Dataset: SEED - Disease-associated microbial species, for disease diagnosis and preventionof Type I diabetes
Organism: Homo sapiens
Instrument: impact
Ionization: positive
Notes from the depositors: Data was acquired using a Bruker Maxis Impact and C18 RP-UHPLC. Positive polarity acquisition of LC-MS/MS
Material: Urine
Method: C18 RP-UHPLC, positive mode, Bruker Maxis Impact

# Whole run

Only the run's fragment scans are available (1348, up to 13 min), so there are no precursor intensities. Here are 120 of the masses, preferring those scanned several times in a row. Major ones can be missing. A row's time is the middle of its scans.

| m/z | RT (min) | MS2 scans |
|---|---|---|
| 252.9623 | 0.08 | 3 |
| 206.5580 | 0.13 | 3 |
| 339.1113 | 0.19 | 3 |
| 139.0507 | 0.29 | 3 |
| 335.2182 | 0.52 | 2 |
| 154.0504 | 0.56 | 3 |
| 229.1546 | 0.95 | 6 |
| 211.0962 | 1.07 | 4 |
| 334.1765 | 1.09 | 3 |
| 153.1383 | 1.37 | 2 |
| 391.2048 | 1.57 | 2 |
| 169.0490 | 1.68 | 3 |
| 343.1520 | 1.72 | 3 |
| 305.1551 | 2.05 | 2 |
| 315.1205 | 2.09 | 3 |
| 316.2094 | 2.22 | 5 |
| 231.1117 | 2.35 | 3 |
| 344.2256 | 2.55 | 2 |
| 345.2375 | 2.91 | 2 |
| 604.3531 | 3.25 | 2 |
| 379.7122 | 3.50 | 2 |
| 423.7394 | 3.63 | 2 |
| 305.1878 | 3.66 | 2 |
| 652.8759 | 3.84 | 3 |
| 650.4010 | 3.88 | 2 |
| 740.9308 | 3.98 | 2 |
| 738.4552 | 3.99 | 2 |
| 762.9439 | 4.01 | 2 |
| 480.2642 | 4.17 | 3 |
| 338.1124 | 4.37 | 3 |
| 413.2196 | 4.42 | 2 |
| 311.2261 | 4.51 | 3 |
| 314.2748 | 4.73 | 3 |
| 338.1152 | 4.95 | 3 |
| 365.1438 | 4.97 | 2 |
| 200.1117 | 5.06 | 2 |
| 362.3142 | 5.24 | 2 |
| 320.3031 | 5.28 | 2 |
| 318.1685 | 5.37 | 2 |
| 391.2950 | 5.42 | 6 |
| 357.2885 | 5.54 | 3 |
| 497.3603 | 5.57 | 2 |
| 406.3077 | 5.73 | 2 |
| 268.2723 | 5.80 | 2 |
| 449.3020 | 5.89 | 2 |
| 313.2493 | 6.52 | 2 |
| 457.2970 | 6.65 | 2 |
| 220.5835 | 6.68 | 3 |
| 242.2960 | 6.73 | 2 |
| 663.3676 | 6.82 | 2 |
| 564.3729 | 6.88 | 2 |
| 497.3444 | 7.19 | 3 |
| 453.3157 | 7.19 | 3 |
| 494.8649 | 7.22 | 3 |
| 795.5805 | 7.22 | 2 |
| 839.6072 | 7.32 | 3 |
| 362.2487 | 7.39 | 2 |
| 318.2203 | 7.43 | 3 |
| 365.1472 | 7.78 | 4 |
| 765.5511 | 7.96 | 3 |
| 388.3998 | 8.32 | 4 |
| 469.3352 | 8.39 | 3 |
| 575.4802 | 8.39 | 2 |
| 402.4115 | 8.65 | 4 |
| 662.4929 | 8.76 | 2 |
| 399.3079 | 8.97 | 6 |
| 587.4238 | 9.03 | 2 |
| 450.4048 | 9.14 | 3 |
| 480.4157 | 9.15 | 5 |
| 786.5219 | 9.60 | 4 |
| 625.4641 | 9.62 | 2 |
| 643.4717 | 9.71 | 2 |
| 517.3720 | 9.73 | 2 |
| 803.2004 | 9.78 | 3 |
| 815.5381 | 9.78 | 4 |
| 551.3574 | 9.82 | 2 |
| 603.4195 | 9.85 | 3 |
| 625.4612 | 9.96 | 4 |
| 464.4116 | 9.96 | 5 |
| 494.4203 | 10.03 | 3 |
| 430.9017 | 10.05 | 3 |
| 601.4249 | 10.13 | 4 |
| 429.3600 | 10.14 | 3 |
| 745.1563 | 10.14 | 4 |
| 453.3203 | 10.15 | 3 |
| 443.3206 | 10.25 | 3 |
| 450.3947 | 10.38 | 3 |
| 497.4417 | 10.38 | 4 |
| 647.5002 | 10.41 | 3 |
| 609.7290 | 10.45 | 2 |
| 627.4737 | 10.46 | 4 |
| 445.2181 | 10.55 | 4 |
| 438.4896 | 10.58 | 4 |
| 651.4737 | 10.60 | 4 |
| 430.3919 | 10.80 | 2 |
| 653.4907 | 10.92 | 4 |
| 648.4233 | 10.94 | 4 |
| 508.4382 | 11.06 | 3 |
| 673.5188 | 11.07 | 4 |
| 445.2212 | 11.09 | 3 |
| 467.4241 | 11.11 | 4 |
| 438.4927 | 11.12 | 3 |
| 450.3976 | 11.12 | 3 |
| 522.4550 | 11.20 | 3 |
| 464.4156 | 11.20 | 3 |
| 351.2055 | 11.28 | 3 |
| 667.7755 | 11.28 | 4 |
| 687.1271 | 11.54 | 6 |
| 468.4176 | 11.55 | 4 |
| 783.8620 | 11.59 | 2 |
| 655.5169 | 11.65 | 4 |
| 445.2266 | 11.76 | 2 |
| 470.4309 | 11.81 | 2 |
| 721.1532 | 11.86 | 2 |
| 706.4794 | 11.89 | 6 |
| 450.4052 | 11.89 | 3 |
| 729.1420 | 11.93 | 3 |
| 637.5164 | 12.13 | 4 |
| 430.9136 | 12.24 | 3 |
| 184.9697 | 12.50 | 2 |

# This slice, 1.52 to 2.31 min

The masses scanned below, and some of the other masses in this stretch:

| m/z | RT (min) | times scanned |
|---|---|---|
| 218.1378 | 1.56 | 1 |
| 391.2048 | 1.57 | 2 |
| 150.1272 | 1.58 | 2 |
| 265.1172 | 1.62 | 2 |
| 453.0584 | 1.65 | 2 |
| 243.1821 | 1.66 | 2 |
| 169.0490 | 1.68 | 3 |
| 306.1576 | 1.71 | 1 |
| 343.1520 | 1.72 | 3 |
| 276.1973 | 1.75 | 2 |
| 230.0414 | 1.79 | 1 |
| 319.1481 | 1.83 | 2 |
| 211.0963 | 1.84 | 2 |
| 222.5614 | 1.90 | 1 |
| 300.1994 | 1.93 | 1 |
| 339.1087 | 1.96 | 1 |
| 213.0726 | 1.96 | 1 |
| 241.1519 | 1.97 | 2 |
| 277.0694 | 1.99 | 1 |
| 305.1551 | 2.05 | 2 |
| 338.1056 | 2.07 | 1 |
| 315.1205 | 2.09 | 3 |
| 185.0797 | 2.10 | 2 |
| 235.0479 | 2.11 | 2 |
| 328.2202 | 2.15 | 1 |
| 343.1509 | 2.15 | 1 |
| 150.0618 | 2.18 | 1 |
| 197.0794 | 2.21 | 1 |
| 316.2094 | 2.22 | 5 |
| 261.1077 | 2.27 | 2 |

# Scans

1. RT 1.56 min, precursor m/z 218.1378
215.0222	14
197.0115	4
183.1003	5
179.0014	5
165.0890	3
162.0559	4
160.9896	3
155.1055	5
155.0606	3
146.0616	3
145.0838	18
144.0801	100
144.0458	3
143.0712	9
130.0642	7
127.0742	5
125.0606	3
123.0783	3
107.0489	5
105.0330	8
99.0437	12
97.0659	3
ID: Composition C10H20NO4+; not identified further.

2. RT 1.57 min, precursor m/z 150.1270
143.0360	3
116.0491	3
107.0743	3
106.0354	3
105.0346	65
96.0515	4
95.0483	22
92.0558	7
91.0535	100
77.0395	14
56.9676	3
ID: Composition C10H16N+; not identified further. (p = 1.00). Class: Benzene and substituted derivatives.
Annotated peaks:
- m/z 77.0395 C6H5+ (loss of C4H11N)
- m/z 91.0535 C7H7+ (loss of C3H9N)

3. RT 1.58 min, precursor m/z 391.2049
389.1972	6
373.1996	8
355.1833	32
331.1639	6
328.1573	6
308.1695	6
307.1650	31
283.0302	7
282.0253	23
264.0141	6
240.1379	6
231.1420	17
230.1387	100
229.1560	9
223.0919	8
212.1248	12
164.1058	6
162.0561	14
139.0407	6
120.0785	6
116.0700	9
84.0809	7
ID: C17H31N2O8+; most likely C17H30N2O8 as [M+H]+. No structure assigned. (p = 0.87). Class: Carboxylic acids and derivatives. This scan alone may not settle the call.
Possible structures for C17H30N2O8 [M+H]+ (probability):
- CC(C)CC(NCC(=O)C(O)C(O)C(O)CO)C(=O)N1CCCC1C(=O)O (in silico), p=0.16
- not listed, p=0.84
Annotated peaks:
- m/z 84.0809 C5H10N+
- m/z 116.0700 C5H10NO2+
- m/z 162.0561 C9H8NO2+
- m/z 164.1058 C10H14NO+
- m/z 223.0919 C7H15N2O6+
- m/z 229.1560 C11H21N2O3+
- m/z 230.1387 C11H20NO4+
- m/z 240.1379 C16H18NO+
- m/z 307.1650 C16H23N2O4+
- m/z 355.1833 C17H27N2O6+ (loss of 2 H2O)
- m/z 373.1996 C17H29N2O7+ (loss of H2O)

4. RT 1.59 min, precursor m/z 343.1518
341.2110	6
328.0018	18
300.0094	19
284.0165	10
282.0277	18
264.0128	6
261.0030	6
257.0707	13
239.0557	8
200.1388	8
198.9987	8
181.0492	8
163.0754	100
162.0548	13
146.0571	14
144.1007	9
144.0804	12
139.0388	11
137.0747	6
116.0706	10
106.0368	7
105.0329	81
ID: [M+H]+ of C20H22O5; a weak lead is Di(propylene glycol) dibenzoate, CC(COCC(C)OC(=O)c1ccccc1)OC(=O)c1ccccc1 or something close to it. (p = 0.58).
Possible structures for C20H22O5 [M+H]+ (probability):
- Di(propylene glycol) dibenzoate, CC(COCC(C)OC(=O)c1ccccc1)OC(=O)c1ccccc1, p=0.44
- 2-(2-benzoyloxypropoxy)propyl benzoate, CC(COC(=O)c1ccccc1)OCC(C)OC(=O)c1ccccc1, p=0.16
- 3-(3-benzoyloxypropoxy)propyl benzoate, O=C(OCCCOCCCOC(=O)c1ccccc1)c1ccccc1, p=0.07
- not listed, p=0.33
Annotated peaks:
- m/z 105.0329 C7H5O+
- m/z 139.0388 C7H7O3+
- m/z 163.0754 C10H11O2+
- m/z 181.0492 C9H9O4+

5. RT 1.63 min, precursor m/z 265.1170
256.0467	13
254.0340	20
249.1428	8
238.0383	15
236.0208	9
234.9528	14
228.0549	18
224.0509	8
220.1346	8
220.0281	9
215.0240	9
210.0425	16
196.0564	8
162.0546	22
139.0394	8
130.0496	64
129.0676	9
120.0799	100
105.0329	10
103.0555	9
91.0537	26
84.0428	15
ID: Best ion formula, uncertain: C13H17N2O4+. (p = 0.66). Class: Carboxylic acids and derivatives.
Annotated peaks:
- m/z 84.0428 C4H6NO+
- m/z 91.0537 C7H7+
- m/z 103.0555 C8H7+
- m/z 105.0329 C7H5O+
- m/z 120.0799 C8H10N+
- m/z 129.0676 C5H9N2O2+
- m/z 130.0496 C5H8NO3+
- m/z 139.0394 C7H7O3+
- m/z 162.0546 C9H8NO2+

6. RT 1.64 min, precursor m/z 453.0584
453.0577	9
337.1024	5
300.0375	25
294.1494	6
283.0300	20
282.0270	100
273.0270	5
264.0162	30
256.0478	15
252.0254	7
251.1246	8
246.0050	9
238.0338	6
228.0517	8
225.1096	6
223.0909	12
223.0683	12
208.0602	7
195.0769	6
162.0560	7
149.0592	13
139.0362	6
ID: Candidate ion formulas, none certain: C18H17N2O10S+, score 0.14; C11H22N2O13PS+, score 0.10. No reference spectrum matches.

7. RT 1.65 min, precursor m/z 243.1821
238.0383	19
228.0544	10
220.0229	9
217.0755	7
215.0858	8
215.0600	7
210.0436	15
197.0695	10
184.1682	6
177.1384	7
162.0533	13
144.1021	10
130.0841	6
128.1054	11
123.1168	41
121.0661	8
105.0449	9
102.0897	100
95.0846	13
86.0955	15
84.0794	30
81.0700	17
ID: Small ions: 86.0955 C5H12N+, 84.0794 C5H10N+. Candidate ion formulas, none certain: C11H23N4O2+, score 0.09. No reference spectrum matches.

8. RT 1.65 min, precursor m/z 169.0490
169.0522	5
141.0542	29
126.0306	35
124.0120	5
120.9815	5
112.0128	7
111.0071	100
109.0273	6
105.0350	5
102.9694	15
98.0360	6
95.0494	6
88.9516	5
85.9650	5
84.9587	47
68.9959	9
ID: [M+H]+ of C8H8O4; best candidate, uncertain: 2,6-Dimethoxyquinone, COC1=CC(=O)C=C(OC)C1=O. (p = 0.59). Class: Organooxygen compounds.
Possible structures for C8H8O4 [M+H]+ (probability):
- 2,6-Dimethoxyquinone, COC1=CC(=O)C=C(OC)C1=O, p=0.59
- 2,5-Dimethoxy-1,4-benzoquinone, COC1=CC(=O)C(OC)=CC1=O, p=0.14
- 4,5-dimethoxycyclohexa-3,5-diene-1,2-dione, COC1=CC(=O)C(=O)C=C1OC, p=0.05
- 3,5-dimethoxycyclohexa-3,5-diene-1,2-dione, COC1=CC(=O)C(=O)C(OC)=C1, p=0.04
- not listed, p=0.18
Annotated peaks:
- m/z 68.9959 C3HO2+
- m/z 95.0494 C6H7O+ (loss of C2H2O3)
- m/z 105.0350 C7H5O+ (loss of CH2O2 + H2O)
- m/z 109.0273 C6H5O2+ (loss of C2H4O2)
- m/z 111.0071 C5H3O3+ (loss of C3H6O)
- m/z 141.0542 C7H9O3+ (loss of CO)

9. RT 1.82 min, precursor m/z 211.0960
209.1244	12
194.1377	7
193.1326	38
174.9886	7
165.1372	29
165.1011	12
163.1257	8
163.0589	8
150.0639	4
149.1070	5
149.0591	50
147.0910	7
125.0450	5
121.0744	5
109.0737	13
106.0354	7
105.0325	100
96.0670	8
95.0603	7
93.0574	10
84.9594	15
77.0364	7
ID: Best ion formula, uncertain: C11H15O4+. (p = 0.53).
Possible structures for C11H14O4 [M+H]+ (probability):
- 2-(2-Hydroxyethoxy)ethyl benzoate, O=C(OCCOCCO)c1ccccc1, p=0.35
- not listed, p=0.65
Annotated peaks:
- m/z 105.0325 C7H5O+
- m/z 149.0591 C9H9O2+ (loss of C2H6O2)

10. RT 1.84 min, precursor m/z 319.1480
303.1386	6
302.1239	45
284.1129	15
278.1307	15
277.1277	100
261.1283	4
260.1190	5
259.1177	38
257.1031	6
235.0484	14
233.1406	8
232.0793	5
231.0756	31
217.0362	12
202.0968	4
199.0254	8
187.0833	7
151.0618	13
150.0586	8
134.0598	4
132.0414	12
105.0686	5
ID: Likely metal adduct ion. (p = 0.59)

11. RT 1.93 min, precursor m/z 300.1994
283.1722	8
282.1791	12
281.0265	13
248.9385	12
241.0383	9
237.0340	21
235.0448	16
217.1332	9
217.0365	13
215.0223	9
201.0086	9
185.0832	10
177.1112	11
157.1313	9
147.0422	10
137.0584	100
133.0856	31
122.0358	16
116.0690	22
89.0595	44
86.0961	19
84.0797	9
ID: Best ion formula, uncertain: C12H30NO7+. This scan alone may not settle the call. (p = 0.80).
Annotated peaks:
- m/z 89.0595 C4H9O2+
- m/z 133.0856 C6H13O3+
- m/z 137.0584 C8H9O2+
- m/z 283.1722 C12H27O7+ (loss of NH3)

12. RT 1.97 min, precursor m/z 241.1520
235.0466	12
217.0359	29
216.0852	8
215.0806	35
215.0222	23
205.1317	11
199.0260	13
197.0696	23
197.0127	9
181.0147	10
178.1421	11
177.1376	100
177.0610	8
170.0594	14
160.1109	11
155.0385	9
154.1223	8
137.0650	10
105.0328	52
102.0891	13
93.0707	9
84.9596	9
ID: Neutral losses: 2 H2O to 205.1317, CH2O2 + H2O to 177.1376. No confident formula. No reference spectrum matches.

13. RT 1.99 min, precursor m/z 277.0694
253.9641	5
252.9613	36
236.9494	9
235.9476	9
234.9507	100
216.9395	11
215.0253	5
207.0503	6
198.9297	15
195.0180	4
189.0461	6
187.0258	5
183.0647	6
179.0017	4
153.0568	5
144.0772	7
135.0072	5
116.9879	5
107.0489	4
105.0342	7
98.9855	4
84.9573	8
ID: Likely inorganic or metal-containing ion. (p = 0.80)

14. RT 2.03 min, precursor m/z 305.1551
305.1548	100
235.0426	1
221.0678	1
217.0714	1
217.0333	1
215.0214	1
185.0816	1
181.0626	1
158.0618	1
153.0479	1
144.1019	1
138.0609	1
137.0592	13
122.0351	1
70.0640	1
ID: [M+Na]+ of C12H26O7, probably Hexaethylene glycol, OCCOCCOCCOCCOCCOCCO. This ion alone may not settle the call. (p = 0.77).
Annotated peaks:
- m/z 137.0592 C8H9O2+
- m/z 185.0816 C9H13O4+
- m/z 305.1548 C12H26NaO7+ (precursor)

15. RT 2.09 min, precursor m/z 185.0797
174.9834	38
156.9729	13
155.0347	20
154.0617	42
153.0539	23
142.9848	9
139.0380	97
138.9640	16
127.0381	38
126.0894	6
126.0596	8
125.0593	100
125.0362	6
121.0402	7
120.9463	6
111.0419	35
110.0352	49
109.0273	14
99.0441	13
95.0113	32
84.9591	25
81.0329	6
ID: Composition C9H13O4+; not identified further. (p = 1.00). Class: Phenols.
Annotated peaks:
- m/z 81.0329 C5H5O+
- m/z 95.0113 C5H3O2+ (loss of C4H10O2)
- m/z 99.0441 C5H7O2+ (loss of C4H6O2)
- m/z 109.0273 C6H5O2+ (loss of C3H8O2)
- m/z 125.0593 C7H9O2+ (loss of C2H4O2)
- m/z 127.0381 C6H7O3+ (loss of C3H6O)
- m/z 139.0380 C7H7O3+ (loss of C2H6O)
- m/z 153.0539 C8H9O3+ (loss of CH4O)
- m/z 155.0347 C7H7O4+ (loss of C2H6)

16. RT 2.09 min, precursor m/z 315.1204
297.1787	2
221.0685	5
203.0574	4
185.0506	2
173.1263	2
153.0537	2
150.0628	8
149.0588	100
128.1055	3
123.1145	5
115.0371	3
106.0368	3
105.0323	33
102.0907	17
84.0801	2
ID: [M+H]+ of C18H18O5, probably Diethylene glycol dibenzoate, O=C(OCCOCCOC(=O)c1ccccc1)c1ccccc1. This scan alone may not settle the call. (p = 0.76).
Possible structures for C18H18O5 [M+H]+ (probability):
- Diethylene glycol dibenzoate, O=C(OCCOCCOC(=O)c1ccccc1)c1ccccc1, p=0.76
- not listed, p=0.24
Annotated peaks:
- m/z 105.0323 C7H5O+ benzoyl
- m/z 149.0588 C9H9O2+

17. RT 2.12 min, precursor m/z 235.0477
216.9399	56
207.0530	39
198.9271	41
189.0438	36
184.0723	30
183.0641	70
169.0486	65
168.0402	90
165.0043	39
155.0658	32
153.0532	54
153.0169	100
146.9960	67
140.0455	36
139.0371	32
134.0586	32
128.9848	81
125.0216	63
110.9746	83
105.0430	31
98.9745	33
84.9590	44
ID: Reads as calcium adduct ion (CaC7H15O6+). (p = 0.59)

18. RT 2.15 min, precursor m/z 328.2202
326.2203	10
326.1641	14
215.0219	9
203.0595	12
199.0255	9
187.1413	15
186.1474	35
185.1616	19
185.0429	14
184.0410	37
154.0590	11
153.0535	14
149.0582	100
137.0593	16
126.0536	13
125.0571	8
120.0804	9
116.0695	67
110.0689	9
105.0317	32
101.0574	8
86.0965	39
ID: Small ions: 116.0695 C5H10NO2+, 86.0965 C5H12N+. No confident formula. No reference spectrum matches.

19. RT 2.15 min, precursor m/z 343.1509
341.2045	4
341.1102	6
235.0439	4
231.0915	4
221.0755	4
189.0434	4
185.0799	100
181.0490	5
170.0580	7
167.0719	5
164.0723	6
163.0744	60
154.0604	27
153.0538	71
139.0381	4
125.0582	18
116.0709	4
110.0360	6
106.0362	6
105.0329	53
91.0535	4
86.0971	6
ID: [M+H]+ of C20H22O5; probably Di(propylene glycol) dibenzoate, CC(COCC(C)OC(=O)c1ccccc1)OC(=O)c1ccccc1 or a near isomer. (p = 0.83). Class: Benzene and substituted derivatives.
Possible structures for C20H22O5 [M+H]+ (probability):
- Di(propylene glycol) dibenzoate, CC(COCC(C)OC(=O)c1ccccc1)OC(=O)c1ccccc1, p=0.38
- 2-(2-benzoyloxypropoxy)propyl benzoate, CC(COC(=O)c1ccccc1)OCC(C)OC(=O)c1ccccc1, p=0.17
- 3-(3-benzoyloxypropoxy)propyl benzoate, O=C(OCCCOCCCOC(=O)c1ccccc1)c1ccccc1, p=0.09
- 2-(1-benzoyloxypropan-2-yloxy)propyl benzoate, CC(COC(=O)c1ccccc1)OC(C)COC(=O)c1ccccc1, p=0.04
- not listed, p=0.32
Annotated peaks:
- m/z 105.0329 C7H5O+
- m/z 125.0582 C7H9O2+
- m/z 153.0538 C8H9O3+
- m/z 163.0744 C10H11O2+
- m/z 167.0719 C9H11O3+
- m/z 181.0490 C9H9O4+
- m/z 185.0799 C9H13O4+

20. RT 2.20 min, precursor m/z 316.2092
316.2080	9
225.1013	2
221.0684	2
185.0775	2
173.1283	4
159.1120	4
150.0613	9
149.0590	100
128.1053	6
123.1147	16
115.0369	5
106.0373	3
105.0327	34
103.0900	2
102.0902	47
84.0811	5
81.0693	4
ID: Best ion formula, uncertain: C16H30NO5+. This scan alone may not settle the call. (p = 0.81).
Annotated peaks:
- m/z 84.0811 C5H10N+
- m/z 102.0902 C5H12NO+
- m/z 105.0327 C7H5O+
- m/z 128.1053 C7H14NO+
- m/z 149.0590 C9H9O2+
- m/z 316.2080 C16H30NO5+ (precursor)

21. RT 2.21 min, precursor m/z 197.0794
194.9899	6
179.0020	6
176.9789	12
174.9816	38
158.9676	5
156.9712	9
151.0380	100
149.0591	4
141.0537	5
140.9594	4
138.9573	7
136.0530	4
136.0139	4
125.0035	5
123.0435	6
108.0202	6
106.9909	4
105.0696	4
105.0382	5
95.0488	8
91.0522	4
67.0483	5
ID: Best ion formula, uncertain: C10H13O4+. (p = 0.64).
Possible structures for C10H12O4 [M+H]+ (probability):
- Ethyl vanillate, CCOC(=O)c1ccc(O)c(OC)c1, p=0.29
- not listed, p=0.71
Annotated peaks:
- m/z 95.0488 C6H7O+
- m/z 123.0435 C7H7O2+ (loss of C3H6O2)
- m/z 141.0537 C7H9O3+ (loss of C3H4O)
- m/z 151.0380 C8H7O3+ (loss of C2H6O)

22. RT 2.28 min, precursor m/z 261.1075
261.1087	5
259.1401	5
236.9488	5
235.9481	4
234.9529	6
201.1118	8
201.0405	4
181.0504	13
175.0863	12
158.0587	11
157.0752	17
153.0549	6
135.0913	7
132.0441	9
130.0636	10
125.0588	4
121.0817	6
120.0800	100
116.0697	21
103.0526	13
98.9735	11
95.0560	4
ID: Small ions: 116.0697 C5H10NO2+. Candidate ion formulas, none certain: C10H17N2O6+, score 0.47. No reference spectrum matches.

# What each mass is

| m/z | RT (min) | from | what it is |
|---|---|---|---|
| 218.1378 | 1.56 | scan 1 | probably C10H20NO4+ |
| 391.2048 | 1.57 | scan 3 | probably C17H30N2O8 [M+H]+ |
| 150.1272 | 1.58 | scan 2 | C10H16N+ |
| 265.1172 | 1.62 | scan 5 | tentatively C13H17N2O4+ |
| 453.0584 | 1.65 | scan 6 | unknown |
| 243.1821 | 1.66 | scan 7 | unknown |
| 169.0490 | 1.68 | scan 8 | tentatively 2,6-Dimethoxyquinone, C8H8O4 [M+H]+ |
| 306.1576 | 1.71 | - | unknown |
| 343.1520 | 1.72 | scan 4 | tentatively Di(propylene glycol) dibenzoate or an isomer, C20H22O5 [M+H]+, usually a lab contaminant |
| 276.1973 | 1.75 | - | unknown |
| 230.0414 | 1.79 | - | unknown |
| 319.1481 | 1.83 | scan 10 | probably a metal adduct ion |
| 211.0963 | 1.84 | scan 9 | tentatively C11H15O4+ |
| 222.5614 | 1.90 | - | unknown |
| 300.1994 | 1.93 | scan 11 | tentatively C12H30NO7+ |
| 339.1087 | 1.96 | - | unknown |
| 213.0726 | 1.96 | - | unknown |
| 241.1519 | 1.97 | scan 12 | unknown |
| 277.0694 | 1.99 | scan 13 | probably an inorganic or metal-containing ion |
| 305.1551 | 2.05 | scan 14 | likely Hexaethylene glycol, C12H26O7 [M+Na]+, usually a lab contaminant |
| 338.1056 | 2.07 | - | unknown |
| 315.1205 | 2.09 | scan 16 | likely Diethylene glycol dibenzoate, C18H18O5 [M+H]+, usually a lab contaminant |
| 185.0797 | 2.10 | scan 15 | C9H13O4+ |
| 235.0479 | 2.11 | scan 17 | probably a calcium adduct ion |
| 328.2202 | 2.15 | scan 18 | unknown |
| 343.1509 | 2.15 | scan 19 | likely Di(propylene glycol) dibenzoate or an isomer, C20H22O5 [M+H]+, usually a lab contaminant |
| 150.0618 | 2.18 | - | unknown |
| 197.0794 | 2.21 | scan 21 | tentatively C10H13O4+ |
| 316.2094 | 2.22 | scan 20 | tentatively C16H30NO5+ |
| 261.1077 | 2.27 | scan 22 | unknown |